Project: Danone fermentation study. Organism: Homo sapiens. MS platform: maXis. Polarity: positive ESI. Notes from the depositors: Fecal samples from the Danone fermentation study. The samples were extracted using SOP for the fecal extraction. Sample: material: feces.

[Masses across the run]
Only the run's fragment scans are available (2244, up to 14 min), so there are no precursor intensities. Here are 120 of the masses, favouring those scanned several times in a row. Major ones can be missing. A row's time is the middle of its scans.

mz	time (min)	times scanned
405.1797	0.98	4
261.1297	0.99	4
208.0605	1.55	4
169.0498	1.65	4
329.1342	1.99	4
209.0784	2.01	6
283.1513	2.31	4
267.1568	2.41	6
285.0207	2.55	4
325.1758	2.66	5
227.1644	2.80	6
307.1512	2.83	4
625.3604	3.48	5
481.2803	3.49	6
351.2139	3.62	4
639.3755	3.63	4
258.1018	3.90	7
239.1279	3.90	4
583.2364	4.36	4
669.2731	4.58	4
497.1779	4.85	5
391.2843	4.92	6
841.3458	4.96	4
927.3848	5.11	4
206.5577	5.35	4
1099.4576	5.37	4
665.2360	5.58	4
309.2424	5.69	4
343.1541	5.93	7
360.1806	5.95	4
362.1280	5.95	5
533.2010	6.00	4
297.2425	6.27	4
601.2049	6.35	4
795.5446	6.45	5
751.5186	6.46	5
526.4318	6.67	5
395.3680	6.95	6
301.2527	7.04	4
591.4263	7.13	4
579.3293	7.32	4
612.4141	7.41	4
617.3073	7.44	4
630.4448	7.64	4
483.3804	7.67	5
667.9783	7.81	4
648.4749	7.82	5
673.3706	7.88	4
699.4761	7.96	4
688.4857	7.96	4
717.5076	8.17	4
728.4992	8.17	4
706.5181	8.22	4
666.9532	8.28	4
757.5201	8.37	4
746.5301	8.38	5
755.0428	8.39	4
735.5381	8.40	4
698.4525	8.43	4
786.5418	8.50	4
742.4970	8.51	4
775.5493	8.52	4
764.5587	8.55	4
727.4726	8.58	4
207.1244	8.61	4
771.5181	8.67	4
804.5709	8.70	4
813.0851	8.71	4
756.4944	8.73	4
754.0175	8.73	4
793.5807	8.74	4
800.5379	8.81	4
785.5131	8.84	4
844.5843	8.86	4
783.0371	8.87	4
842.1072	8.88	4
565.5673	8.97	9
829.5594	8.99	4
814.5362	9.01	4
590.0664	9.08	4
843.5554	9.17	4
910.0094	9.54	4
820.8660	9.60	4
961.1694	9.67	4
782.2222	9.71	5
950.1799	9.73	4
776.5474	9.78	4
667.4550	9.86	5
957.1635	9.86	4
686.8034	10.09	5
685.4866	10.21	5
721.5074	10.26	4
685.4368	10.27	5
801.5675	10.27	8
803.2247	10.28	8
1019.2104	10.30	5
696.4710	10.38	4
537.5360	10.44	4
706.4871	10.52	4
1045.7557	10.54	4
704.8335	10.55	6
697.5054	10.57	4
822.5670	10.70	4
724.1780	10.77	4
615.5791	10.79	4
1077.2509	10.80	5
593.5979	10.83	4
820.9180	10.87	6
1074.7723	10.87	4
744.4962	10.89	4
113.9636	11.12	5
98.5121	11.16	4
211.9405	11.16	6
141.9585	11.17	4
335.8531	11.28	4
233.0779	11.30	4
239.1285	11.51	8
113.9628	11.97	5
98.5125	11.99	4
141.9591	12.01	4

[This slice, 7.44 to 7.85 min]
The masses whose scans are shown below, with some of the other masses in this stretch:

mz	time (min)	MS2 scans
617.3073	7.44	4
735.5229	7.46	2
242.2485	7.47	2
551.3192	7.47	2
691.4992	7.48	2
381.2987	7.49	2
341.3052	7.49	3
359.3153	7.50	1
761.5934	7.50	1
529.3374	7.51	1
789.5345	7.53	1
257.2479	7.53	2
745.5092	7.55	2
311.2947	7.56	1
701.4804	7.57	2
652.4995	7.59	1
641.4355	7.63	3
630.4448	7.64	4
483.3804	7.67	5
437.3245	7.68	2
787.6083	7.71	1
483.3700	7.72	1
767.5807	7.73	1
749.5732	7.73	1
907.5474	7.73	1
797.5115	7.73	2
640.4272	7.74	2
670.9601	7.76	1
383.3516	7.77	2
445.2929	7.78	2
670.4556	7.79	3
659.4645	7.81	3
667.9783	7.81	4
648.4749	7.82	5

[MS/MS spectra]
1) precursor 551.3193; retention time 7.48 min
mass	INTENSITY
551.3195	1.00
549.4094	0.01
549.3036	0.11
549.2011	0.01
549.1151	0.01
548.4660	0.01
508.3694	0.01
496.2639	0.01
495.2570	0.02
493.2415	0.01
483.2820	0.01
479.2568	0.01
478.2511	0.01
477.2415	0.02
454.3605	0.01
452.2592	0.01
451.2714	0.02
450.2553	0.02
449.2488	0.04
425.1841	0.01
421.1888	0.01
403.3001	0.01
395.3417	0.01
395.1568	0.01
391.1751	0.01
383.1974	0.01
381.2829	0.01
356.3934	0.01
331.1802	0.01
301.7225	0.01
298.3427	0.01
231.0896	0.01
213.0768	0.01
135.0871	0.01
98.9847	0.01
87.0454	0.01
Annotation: Best ion formula, uncertain: C28H48NaO9+.

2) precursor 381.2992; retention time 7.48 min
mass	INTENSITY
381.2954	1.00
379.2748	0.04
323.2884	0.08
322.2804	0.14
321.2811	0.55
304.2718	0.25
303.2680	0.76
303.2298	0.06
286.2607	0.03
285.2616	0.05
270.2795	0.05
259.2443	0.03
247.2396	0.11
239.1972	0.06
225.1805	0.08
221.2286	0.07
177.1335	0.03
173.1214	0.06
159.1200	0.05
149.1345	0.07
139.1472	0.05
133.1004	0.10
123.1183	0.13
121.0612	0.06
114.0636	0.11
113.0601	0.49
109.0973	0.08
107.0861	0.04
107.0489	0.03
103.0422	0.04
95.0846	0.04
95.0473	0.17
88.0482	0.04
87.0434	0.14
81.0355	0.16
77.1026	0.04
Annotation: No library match. No confident formula. Fragments with one fitting formula: 133.1004 C10H13+, 113.0601 C6H9O2+, 87.0434 C4H7O2+.

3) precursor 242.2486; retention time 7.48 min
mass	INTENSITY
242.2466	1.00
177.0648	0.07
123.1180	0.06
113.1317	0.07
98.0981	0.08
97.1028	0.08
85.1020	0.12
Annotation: Best ion formula, uncertain: C15H32NO+. A better scan would help confirm this.

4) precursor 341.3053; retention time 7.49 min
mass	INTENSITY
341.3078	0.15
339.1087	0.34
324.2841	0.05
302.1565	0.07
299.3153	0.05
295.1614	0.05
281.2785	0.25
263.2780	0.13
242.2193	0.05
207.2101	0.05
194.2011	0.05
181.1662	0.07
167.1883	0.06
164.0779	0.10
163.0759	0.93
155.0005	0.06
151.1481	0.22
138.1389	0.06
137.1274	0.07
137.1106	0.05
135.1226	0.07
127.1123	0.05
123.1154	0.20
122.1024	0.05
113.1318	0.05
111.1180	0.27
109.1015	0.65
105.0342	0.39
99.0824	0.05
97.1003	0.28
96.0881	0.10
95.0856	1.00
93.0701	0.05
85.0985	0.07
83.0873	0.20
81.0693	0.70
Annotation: Composition C21H41O3+; not identified further. A better scan would help confirm this. Estimated probability 0.98.
Annotated peaks:
- 81.0693: C6H9+
- 93.0701: C7H9+
- 95.0856: C7H11+
- 97.1003: C7H13+
- 109.1015: C8H13+
- 113.1318: C8H17+
- 127.1123: C8H15O+
- 151.1481: C11H19+
- 207.2101: C15H27+
- 341.3078: C21H41O3+ (precursor)

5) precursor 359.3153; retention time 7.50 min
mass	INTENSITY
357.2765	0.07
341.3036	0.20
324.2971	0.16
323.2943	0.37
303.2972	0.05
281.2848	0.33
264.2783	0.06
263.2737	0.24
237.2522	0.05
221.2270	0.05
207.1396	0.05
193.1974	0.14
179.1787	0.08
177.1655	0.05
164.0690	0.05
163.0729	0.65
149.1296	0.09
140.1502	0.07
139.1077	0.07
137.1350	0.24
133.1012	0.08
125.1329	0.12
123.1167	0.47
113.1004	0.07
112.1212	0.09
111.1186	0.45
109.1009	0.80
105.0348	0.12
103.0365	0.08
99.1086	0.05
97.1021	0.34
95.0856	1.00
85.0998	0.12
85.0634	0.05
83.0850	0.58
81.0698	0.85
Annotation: Composition C21H43O4+; not identified further. Estimated probability 1.00.
Annotated peaks:
- 81.0698: C6H9+
- 83.0850: C6H11+
- 95.0856: C7H11+
- 109.1009: C8H13+
- 123.1167: C9H15+
- 125.1329: C9H17+
- 133.1012: C10H13+
- 179.1787: C13H23+
- 263.2737: C19H35+
- 323.2943: C21H39O2+ loss of 2 H2O
- 341.3036: C21H41O3+ loss of H2O

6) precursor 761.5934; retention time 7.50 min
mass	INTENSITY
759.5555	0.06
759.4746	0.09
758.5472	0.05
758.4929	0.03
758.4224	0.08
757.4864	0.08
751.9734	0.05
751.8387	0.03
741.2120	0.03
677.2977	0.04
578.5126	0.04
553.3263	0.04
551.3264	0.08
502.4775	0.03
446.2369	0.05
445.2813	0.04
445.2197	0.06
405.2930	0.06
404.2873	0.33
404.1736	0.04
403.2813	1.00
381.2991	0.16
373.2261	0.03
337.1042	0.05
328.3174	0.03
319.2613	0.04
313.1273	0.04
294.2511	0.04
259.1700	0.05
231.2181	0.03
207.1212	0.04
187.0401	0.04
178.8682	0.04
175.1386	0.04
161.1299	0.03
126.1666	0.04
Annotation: Best ion formula, uncertain: C46H81O8+.

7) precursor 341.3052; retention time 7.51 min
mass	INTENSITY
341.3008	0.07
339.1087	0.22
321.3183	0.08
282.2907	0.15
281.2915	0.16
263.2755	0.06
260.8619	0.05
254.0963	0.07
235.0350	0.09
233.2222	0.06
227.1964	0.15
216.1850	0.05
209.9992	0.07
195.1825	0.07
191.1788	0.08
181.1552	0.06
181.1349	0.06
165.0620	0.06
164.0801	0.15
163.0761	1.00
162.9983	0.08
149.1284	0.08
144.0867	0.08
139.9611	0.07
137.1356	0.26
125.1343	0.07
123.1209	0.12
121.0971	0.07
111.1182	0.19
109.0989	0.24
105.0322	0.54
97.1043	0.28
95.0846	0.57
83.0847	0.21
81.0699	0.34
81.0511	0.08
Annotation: Composition C21H41O3+; not identified further.

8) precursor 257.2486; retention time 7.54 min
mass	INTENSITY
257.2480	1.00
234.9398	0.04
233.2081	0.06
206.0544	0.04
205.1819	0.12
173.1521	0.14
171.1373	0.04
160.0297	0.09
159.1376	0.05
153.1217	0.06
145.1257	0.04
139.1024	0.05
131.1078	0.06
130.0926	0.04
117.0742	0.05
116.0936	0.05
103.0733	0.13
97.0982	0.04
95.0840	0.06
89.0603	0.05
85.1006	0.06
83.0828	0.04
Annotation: Composition C16H33O2+; not identified further. A better scan would help confirm this.

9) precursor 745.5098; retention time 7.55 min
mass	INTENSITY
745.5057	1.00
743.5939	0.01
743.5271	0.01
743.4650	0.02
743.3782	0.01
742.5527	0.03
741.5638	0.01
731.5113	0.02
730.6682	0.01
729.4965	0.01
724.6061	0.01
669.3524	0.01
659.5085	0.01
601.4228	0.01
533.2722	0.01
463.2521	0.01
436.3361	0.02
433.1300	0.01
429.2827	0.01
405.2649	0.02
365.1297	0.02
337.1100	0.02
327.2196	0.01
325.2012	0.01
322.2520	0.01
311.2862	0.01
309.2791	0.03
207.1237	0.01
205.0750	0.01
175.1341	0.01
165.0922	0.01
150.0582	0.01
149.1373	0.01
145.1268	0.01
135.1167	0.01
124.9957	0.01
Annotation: Best ion formula, uncertain: C38H74NaO12+. A better scan would help confirm this.

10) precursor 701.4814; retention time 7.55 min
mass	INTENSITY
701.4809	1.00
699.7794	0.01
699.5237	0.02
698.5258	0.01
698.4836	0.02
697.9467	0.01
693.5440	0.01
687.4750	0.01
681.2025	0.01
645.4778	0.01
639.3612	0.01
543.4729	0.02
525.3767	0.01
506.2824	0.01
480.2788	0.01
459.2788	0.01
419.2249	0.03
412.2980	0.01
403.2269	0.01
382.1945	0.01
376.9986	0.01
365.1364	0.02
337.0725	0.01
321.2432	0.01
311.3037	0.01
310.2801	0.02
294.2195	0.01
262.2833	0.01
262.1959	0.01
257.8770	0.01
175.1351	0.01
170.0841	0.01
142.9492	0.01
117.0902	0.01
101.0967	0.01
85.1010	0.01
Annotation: Best ion formula, uncertain: C36H70NaO11+. A better scan would help confirm this.

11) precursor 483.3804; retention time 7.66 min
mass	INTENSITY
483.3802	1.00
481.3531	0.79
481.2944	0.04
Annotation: Best ion formula, uncertain: C30H52NaO3+. A better scan would help confirm this.

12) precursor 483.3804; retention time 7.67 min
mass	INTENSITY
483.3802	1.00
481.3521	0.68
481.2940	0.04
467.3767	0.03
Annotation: Best ion formula, uncertain: C30H52NaO3+. A better scan would help confirm this.

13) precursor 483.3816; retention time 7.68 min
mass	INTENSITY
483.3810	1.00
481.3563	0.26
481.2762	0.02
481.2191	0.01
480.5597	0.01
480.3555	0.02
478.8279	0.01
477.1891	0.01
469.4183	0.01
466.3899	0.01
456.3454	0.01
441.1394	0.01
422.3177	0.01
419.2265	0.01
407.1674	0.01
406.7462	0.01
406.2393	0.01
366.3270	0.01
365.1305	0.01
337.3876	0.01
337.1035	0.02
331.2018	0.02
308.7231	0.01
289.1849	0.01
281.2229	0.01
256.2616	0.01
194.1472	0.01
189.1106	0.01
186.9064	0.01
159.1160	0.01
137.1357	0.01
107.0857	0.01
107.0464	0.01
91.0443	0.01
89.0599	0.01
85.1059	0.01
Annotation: Best ion formula, uncertain: C30H52NaO3+. A better scan would help confirm this.

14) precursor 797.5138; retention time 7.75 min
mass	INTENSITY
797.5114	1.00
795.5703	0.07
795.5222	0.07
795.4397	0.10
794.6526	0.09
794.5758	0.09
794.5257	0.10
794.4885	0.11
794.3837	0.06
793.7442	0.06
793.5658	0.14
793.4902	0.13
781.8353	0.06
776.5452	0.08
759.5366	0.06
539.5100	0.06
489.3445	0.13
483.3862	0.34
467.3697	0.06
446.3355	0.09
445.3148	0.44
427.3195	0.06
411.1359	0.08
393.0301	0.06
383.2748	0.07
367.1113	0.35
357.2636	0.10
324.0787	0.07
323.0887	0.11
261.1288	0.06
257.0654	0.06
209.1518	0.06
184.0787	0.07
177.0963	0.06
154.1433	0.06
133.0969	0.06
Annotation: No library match. No confident formula. Fragments with one fitting formula: 133.0969 C5H13N2O2+.

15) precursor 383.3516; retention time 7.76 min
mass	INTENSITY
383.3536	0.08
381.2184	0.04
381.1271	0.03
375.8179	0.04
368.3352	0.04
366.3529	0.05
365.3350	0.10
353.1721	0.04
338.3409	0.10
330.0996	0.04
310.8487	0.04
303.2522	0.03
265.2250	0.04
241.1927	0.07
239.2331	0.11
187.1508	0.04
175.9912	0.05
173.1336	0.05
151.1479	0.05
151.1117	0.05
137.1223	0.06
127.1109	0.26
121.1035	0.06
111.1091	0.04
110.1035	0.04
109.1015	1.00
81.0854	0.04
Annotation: Composition C24H47O3+; not identified further. A better scan would help confirm this. Estimated probability 0.96.
Annotated peaks:
- 109.1015: C8H13+
- 127.1109: C8H15O+
- 151.1117: C10H15O+
- 151.1479: C11H19+
- 383.3536: C24H47O3+ (precursor)

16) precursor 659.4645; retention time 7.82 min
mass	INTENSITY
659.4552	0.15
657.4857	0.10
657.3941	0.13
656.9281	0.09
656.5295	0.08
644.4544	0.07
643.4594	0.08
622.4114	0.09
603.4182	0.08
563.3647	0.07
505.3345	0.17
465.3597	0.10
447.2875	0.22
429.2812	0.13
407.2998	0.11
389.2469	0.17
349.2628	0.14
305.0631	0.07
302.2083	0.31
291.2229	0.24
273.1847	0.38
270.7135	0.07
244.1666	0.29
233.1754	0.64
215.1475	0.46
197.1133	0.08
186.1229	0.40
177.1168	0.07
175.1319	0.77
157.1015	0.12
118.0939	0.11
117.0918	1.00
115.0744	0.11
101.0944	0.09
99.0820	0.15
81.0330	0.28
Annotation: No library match. No confident formula. Fragments with one fitting formula: 157.1015 C12H13+, 81.0330 C5H5O+.

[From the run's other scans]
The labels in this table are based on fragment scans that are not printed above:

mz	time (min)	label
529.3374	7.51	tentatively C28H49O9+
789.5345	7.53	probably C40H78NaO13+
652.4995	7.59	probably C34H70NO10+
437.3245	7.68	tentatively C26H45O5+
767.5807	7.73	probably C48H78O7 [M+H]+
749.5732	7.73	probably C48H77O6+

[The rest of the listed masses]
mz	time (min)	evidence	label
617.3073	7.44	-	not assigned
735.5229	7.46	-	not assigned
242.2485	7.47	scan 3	tentatively C15H32NO+
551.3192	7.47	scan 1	tentatively C28H48NaO9+
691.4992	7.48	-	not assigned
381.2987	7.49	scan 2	not assigned
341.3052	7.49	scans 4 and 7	probably C21H41O3+
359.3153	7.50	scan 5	C21H43O4+
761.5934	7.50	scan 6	tentatively C46H81O8+
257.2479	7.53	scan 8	probably C16H33O2+
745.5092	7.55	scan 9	tentatively C38H74NaO12+
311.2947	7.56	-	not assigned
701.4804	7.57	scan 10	tentatively C36H70NaO11+
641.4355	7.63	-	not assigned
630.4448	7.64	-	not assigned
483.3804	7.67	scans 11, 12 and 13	tentatively C30H52NaO3+
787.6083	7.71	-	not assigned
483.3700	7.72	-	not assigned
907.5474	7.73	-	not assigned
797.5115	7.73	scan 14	not assigned
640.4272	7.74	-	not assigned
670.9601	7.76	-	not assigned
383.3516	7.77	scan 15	probably C24H47O3+
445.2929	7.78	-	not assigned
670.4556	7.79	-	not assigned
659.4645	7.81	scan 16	not assigned
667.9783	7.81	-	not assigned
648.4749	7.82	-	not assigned